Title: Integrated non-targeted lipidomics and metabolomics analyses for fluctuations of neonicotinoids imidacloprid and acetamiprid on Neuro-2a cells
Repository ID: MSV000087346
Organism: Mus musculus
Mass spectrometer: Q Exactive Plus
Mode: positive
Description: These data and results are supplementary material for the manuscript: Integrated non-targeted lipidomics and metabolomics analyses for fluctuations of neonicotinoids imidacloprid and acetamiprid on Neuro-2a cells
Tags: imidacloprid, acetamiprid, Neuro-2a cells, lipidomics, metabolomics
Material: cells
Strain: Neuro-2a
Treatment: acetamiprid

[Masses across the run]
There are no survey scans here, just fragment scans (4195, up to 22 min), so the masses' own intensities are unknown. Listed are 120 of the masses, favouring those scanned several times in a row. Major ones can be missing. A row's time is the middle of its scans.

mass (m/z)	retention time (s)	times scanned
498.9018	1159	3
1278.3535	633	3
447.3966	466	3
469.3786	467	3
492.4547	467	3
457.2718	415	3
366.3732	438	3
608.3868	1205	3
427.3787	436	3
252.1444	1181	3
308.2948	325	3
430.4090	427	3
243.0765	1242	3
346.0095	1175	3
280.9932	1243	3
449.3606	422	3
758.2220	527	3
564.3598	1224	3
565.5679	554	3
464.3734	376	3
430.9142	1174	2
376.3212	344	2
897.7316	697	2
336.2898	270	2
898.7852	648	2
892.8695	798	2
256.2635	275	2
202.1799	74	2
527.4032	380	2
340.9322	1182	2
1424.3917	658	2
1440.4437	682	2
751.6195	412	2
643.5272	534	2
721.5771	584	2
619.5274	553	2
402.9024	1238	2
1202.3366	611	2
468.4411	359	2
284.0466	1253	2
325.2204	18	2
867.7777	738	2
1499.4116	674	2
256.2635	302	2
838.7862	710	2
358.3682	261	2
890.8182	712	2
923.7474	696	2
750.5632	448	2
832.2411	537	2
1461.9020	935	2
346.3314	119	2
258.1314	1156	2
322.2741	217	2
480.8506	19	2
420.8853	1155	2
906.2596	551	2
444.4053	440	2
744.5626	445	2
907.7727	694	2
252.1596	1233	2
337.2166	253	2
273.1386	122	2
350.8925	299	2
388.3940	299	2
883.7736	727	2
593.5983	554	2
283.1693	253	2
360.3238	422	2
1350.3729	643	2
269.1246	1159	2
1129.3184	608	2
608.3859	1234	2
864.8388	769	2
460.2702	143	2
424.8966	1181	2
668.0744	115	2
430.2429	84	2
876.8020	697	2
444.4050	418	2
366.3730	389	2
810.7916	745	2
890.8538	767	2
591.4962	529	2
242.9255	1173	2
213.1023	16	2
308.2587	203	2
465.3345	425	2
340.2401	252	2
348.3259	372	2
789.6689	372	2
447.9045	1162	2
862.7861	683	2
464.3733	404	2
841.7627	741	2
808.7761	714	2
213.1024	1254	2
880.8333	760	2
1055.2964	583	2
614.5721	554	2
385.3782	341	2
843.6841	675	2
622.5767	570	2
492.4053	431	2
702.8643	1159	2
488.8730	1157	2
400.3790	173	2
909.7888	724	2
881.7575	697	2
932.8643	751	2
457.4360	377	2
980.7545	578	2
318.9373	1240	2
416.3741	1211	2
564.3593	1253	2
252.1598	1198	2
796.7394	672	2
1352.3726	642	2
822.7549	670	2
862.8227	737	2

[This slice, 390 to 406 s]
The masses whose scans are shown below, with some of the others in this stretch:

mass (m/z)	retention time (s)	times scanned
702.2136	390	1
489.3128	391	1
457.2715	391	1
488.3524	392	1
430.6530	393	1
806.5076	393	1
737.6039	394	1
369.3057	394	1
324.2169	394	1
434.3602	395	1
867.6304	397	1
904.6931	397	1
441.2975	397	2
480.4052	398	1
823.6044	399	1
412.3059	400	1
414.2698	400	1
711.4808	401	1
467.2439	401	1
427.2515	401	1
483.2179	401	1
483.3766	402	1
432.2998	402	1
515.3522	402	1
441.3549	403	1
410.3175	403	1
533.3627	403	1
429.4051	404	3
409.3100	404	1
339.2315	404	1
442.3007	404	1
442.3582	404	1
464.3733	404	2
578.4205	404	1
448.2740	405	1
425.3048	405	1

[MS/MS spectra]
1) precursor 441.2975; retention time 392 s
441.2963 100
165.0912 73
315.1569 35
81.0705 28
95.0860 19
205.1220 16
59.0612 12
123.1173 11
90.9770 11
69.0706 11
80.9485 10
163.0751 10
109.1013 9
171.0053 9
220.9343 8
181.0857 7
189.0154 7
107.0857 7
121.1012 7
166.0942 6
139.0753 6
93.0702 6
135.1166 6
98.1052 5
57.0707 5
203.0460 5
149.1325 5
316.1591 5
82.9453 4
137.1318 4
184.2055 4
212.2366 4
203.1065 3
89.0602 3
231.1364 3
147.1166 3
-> C26H42NaO4+; most likely C26H42O4 as [M+Na]+. No structure assigned.
Peak assignments: 441.2963 C26H42NaO4+ (precursor); 315.1569 C17H24NaO4+; 205.1220 C13H17O2+; 189.0154 C8H6NaO4+; 181.0857 C10H13O3+; 165.0912 C10H13O2+; 163.0751 C10H11O2+; 149.1325 C11H17+; 139.0753 C8H11O2+; 135.1166 C10H15+; 121.1012 C9H13+; 109.1013 C8H13+; 107.0857 C8H11+; 95.0860 C7H11+; 93.0702 C7H9+; 81.0705 C6H9+; 69.0706 C5H9+; 57.0707 C4H9+

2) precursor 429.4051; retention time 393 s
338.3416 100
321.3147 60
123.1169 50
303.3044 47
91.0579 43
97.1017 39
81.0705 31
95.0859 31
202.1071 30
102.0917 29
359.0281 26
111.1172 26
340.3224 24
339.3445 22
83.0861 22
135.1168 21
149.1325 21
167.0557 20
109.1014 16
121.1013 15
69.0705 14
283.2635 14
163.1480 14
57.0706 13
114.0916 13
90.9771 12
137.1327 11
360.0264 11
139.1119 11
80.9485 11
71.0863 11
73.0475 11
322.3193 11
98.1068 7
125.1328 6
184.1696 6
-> Best ion formula, uncertain: C25H53N2O3+. A better scan would help confirm this.
Peak assignments: 340.3224 C21H42NO2+ (loss of C4H11NO); 338.3416 C22H44NO+ (loss of C3H9NO2); 283.2635 C18H35O2+; 184.1696 C11H22NO+; 163.1480 C12H19+; 149.1325 C11H17+; 139.1119 C9H15O+; 137.1327 C10H17+; 135.1168 C10H15+; 125.1328 C9H17+; 121.1013 C9H13+; 114.0916 C6H12NO+; 111.1172 C8H15+; 109.1014 C8H13+; 102.0917 C5H12NO+; 97.1017 C7H13+; 95.0859 C7H11+; 83.0861 C6H11+; 81.0705 C6H9+; 71.0863 C5H11+; 69.0705 C5H9+; 57.0706 C4H9+

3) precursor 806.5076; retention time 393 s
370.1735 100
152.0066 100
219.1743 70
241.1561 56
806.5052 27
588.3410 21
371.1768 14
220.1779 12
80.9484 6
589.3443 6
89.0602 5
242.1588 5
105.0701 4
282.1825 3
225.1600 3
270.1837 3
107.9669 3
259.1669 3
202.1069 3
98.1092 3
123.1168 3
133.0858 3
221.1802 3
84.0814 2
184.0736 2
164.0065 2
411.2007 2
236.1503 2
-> [M+Na]+ of C48H69N3O6; best candidate, uncertain: Irganox 3114, CC(C)(C)c1cc(Cn2c(=O)n(Cc3cc(C(C)(C)C)c(O)c(C(C)(C)C)c3)c(=O)n(Cc3cc(C(C)(C)C)c(O)c(C(C)(C)C)c3)c2=O)cc(C(C)(C)C)c1O. Likely class: Benzene and substituted derivatives.
Peak assignments: 806.5052 C48H69N3NaO6+ (precursor); 588.3410 C33H47N3NaO5+; 370.1735 C29H22+•; 219.1743 C15H23O+; 152.0066 C3H3N3NaO3+
Ranked candidates for C48H69N3O6 [M+Na]+: Irganox 3114, CC(C)(C)c1cc(Cn2c(=O)n(Cc3cc(C(C)(C)C)c(O)c(C(C)(C)C)c3)c(=O)n(Cc3cc(C(C)(C)C)c(O)c(C(C)(C)C)c3)c2=O)cc(C(C)(C)C)c1O 68%; other 32%

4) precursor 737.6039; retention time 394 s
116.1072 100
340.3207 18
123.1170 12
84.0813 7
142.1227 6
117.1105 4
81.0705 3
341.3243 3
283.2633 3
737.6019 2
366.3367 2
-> By mass alone: 142.1227 C8H16NO+, 116.1072 C6H14NO+, 84.0813 C5H10N+.

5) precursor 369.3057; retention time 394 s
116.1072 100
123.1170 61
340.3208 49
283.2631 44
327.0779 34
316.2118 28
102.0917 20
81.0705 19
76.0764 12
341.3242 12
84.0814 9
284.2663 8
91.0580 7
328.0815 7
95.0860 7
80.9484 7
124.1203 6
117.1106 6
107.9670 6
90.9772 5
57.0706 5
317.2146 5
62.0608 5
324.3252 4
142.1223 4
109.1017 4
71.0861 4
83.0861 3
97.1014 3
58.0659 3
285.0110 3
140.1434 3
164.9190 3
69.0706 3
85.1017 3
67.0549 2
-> By mass alone: 116.1072 C6H14NO+, 102.0917 C5H12NO+, 95.0860 C7H11+, 84.0814 C5H10N+, 81.0705 C6H9+, 76.0764 C3H10NO+.

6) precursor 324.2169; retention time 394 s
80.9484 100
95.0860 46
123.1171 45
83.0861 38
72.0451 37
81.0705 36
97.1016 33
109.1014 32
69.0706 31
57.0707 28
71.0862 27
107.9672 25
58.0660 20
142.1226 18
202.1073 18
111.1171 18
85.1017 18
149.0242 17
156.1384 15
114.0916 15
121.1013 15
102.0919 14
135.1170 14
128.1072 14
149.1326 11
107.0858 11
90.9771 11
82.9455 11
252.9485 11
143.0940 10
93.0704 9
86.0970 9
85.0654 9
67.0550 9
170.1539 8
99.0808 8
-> Best ion formula, uncertain: C18H30NO4+.
Peak assignments: 202.1073 C9H16NO4+; 170.1539 C10H20NO+; 156.1384 C9H18NO+; 149.1326 C11H17+; 149.0242 C8H5O3+; 135.1170 C10H15+; 121.1013 C9H13+; 111.1171 C8H15+; 109.1014 C8H13+; 107.0858 C8H11+; 99.0808 C6H11O+; 97.1016 C7H13+; 95.0860 C7H11+; 93.0704 C7H9+; 85.1017 C6H13+; 85.0654 C5H9O+; 83.0861 C6H11+; 81.0705 C6H9+; 71.0862 C5H11+; 69.0706 C5H9+; 67.0550 C5H7+; 57.0707 C4H9+

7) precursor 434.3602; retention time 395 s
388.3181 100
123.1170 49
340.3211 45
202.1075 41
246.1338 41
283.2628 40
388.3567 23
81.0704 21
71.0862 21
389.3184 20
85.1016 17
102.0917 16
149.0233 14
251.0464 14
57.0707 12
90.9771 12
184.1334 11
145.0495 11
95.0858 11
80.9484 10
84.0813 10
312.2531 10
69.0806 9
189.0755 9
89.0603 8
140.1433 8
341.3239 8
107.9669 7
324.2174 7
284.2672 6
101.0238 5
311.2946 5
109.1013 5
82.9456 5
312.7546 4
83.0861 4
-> Ranked ion formulas (unconfirmed): C22H48N3O5+, score 0.18. Precursor loses CH2O2 to 388.3567. By mass alone: 149.0233 C8H5O3+, 140.1433 C9H18N+, 109.1013 C8H13+, 102.0917 C5H12NO+, 101.0238 C4H5O3+, 95.0858 C7H11+, 89.0603 C4H9O2+, 85.1016 C6H13+, 84.0813 C5H10N+, 81.0704 C6H9+, 71.0862 C5H11+.

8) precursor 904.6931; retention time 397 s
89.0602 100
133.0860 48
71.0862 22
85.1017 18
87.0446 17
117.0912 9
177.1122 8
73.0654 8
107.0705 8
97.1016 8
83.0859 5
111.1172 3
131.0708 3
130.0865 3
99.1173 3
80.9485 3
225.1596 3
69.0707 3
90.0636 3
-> C46H98NO15+; most likely C46H94O15 as [M+NH4]+. No structure assigned.
Peak assignments: 177.1122 C8H17O4+; 133.0860 C6H13O3+; 117.0912 C6H13O2+; 107.0705 C4H11O3+; 97.1016 C7H13+; 89.0602 C4H9O2+; 87.0446 C4H7O2+; 85.1017 C6H13+; 83.0859 C6H11+; 73.0654 C4H9O+; 71.0862 C5H11+
Ranked candidates for C46H94O15 [M+NH4]+: CCCCCCCCCCCCCCCCCCOCCOCCOCCOCCOCCOCCOCCOCCOCCOCCOCCOCCOCCOCCO 49%; other 51%

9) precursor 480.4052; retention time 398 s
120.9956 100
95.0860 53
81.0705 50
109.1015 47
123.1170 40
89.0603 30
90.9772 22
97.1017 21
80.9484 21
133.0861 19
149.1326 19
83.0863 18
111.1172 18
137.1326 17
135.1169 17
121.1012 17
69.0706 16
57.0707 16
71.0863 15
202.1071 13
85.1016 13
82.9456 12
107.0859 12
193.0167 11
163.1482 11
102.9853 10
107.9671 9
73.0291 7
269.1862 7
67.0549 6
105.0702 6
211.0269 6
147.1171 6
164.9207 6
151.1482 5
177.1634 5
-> By mass alone: 163.1482 C12H19+, 151.1482 C11H19+, 149.1326 C11H17+, 147.1171 C11H15+, 137.1326 C10H17+, 135.1169 C10H15+, 133.0861 C6H13O3+, 121.1012 C9H13+, 111.1172 C8H15+, 109.1015 C8H13+, 107.0859 C8H11+, 105.0702 C8H9+, 97.1017 C7H13+, 95.0860 C7H11+, 89.0603 C4H9O2+, 85.1016 C6H13+, 83.0863 C6H11+, 81.0705 C6H9+, 73.0291 C3H5O2+, 71.0863 C5H11+, 69.0706 C5H9+, 67.0549 C5H7+. Commonly read as 133.0861 (polyethylene glycol unit), 89.0603 (polyethylene glycol unit), though other structures fit.

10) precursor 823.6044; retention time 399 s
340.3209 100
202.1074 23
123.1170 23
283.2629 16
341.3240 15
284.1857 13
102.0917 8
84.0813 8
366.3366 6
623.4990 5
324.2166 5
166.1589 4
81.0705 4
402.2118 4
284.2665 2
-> By mass alone: 102.0917 C5H12NO+, 84.0813 C5H10N+.

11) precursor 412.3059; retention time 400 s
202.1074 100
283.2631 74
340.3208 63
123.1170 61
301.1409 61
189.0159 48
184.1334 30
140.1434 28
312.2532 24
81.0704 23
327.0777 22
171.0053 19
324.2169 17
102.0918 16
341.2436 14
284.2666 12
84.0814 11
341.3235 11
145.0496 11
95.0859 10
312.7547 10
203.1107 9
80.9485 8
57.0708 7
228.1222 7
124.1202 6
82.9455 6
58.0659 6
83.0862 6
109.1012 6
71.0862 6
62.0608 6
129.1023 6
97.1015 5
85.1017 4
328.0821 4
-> By mass alone: 140.1434 C9H18N+, 129.1023 C6H13N2O+, 109.1012 C8H13+, 102.0918 C5H12NO+, 97.1015 C7H13+, 95.0859 C7H11+, 84.0814 C5H10N+, 83.0862 C6H11+, 81.0704 C6H9+, 71.0862 C5H11+, 62.0608 C2H8NO+, 58.0659 C3H8N+.

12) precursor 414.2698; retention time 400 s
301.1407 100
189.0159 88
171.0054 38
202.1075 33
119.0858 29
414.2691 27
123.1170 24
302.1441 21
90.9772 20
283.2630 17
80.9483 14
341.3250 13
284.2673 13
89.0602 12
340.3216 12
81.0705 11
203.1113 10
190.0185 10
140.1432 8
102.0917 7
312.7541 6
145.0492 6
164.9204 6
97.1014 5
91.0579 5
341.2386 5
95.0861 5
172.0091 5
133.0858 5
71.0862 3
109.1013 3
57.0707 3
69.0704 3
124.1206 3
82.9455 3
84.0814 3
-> By mass alone: 119.0858 C9H11+, 102.0917 C5H12NO+, 97.1014 C7H13+, 95.0861 C7H11+, 89.0602 C4H9O2+, 81.0705 C6H9+.

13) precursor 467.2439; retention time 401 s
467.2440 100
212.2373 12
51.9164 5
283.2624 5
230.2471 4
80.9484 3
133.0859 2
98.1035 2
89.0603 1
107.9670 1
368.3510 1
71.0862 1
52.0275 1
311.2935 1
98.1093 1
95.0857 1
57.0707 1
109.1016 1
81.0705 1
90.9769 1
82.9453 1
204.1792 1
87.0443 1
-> By mass alone: 133.0859 C6H13O3+, 109.1016 C8H13+, 95.0857 C7H11+, 89.0603 C4H9O2+, 81.0705 C6H9+, 71.0862 C5H11+. Commonly read as 133.0859 (polyethylene glycol unit), though other structures fit.

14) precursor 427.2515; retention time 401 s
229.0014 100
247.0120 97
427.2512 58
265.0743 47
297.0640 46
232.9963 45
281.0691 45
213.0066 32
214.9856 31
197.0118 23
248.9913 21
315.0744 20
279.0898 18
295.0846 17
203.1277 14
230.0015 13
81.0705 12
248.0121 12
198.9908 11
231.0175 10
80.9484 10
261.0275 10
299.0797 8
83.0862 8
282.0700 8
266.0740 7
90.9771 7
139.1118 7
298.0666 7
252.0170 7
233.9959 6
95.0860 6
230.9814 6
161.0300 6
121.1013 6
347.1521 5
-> By mass alone: 139.1118 C9H15O+, 121.1013 C9H13+, 95.0860 C7H11+, 83.0862 C6H11+, 81.0705 C6H9+.

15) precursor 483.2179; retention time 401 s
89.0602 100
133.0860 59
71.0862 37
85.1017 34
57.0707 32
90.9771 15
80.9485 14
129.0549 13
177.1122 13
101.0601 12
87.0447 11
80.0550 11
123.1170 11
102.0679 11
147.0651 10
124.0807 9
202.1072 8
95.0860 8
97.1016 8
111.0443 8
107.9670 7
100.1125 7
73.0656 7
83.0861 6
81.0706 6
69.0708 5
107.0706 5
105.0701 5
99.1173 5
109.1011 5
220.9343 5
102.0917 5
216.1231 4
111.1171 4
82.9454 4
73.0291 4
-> Ranked ion formulas (unconfirmed): C19H35N2O12+, score 0.46. By mass alone: 133.0860 C6H13O3+, 129.0549 C6H9O3+, 111.0443 C6H7O2+, 107.0706 C4H11O3+, 105.0701 C8H9+, 101.0601 C5H9O2+, 100.1125 C6H14N+, 99.1173 C7H15+, 97.1016 C7H13+, 95.0860 C7H11+, 89.0602 C4H9O2+, 87.0447 C4H7O2+, 85.1017 C6H13+, 83.0861 C6H11+, 81.0706 C6H9+, 73.0656 C4H9O+, 71.0862 C5H11+. Commonly read as 133.0860 (polyethylene glycol unit), 89.0602 (polyethylene glycol unit), though other structures fit.

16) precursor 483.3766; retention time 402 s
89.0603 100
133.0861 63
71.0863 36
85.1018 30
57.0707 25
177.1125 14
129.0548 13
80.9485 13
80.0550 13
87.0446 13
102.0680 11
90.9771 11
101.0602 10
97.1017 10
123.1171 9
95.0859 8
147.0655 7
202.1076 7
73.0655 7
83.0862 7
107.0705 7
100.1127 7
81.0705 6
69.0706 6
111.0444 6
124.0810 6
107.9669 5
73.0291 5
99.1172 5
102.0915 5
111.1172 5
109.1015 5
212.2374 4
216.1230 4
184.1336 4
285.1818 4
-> By mass alone: 147.0655 C6H11O4+, 133.0861 C6H13O3+, 129.0548 C6H9O3+, 111.0444 C6H7O2+, 107.0705 C4H11O3+, 101.0602 C5H9O2+, 100.1127 C6H14N+, 97.1017 C7H13+, 95.0859 C7H11+, 89.0603 C4H9O2+, 87.0446 C4H7O2+, 85.1018 C6H13+, 83.0862 C6H11+, 81.0705 C6H9+, 73.0655 C4H9O+, 73.0291 C3H5O2+, 71.0863 C5H11+, 69.0706 C5H9+. Commonly read as 133.0861 (polyethylene glycol unit), 89.0603 (polyethylene glycol unit), though other structures fit.

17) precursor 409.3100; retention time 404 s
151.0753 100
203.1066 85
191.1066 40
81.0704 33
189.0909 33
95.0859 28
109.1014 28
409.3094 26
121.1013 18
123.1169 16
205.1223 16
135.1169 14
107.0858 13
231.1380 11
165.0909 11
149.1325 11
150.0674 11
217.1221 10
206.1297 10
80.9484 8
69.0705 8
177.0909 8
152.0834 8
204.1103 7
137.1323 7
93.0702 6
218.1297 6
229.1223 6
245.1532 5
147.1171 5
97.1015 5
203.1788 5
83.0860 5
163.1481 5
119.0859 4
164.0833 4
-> Composition C28H41O2+; not identified further. Likely class: Prenol lipids.
Peak assignments: 409.3094 C28H41O2+ (precursor); 231.1380 C15H19O2+; 229.1223 C15H17O2+; 217.1221 C14H17O2+; 205.1223 C13H17O2+; 203.1066 C13H15O2+; 191.1066 C12H15O2+; 189.0909 C12H13O2+; 177.0909 C11H13O2+; 165.0909 C10H13O2+; 163.1481 C12H19+; 151.0753 C9H11O2+; 150.0674 C9H10O2+•; 149.1325 C11H17+; 147.1171 C11H15+; 137.1323 C10H17+; 135.1169 C10H15+; 121.1013 C9H13+; 119.0859 C9H11+; 109.1014 C8H13+; 107.0858 C8H11+; 97.1015 C7H13+; 95.0859 C7H11+; 93.0702 C7H9+; 83.0860 C6H11+; 81.0704 C6H9+; 69.0705 C5H9+
Ranked candidates for C28H42O3 [M+H-H2O]+: 13'-Hydroxy-gamma-tocotrienol, CC(=CCCC(C)=CCCC(C)=CCCC1(C)CCc2cc(O)c(C)c(C)c2O1)CO 12%; other 88%

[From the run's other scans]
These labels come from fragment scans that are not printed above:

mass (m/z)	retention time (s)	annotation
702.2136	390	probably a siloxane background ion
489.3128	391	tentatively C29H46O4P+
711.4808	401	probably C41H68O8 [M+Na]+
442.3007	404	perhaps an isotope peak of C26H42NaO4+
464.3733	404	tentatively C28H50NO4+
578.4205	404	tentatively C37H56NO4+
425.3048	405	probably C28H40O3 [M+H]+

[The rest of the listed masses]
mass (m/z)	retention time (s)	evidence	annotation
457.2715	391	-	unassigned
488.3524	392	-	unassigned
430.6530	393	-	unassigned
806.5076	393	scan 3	tentatively Irganox 3114, C48H69N3O6 [M+Na]+, usually a lab contaminant
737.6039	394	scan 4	unassigned
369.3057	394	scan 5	unassigned
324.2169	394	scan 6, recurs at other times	tentatively C18H30NO4+ (perhaps background, or a peak's tail)
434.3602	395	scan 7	unassigned
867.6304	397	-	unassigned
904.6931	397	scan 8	probably C46H94O15 [M+NH4]+
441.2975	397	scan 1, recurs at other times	probably C26H42O4 [M+Na]+ (perhaps background, or a peak's tail)
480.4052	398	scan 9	unassigned
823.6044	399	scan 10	unassigned
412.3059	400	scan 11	unassigned
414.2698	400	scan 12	unassigned
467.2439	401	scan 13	unassigned
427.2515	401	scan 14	unassigned
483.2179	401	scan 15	unassigned
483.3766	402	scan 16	unassigned
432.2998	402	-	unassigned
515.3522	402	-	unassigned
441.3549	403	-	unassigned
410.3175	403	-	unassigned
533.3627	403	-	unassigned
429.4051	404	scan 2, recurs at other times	tentatively C25H53N2O3+ (perhaps background, or a peak's tail)
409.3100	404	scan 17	C28H41O2+
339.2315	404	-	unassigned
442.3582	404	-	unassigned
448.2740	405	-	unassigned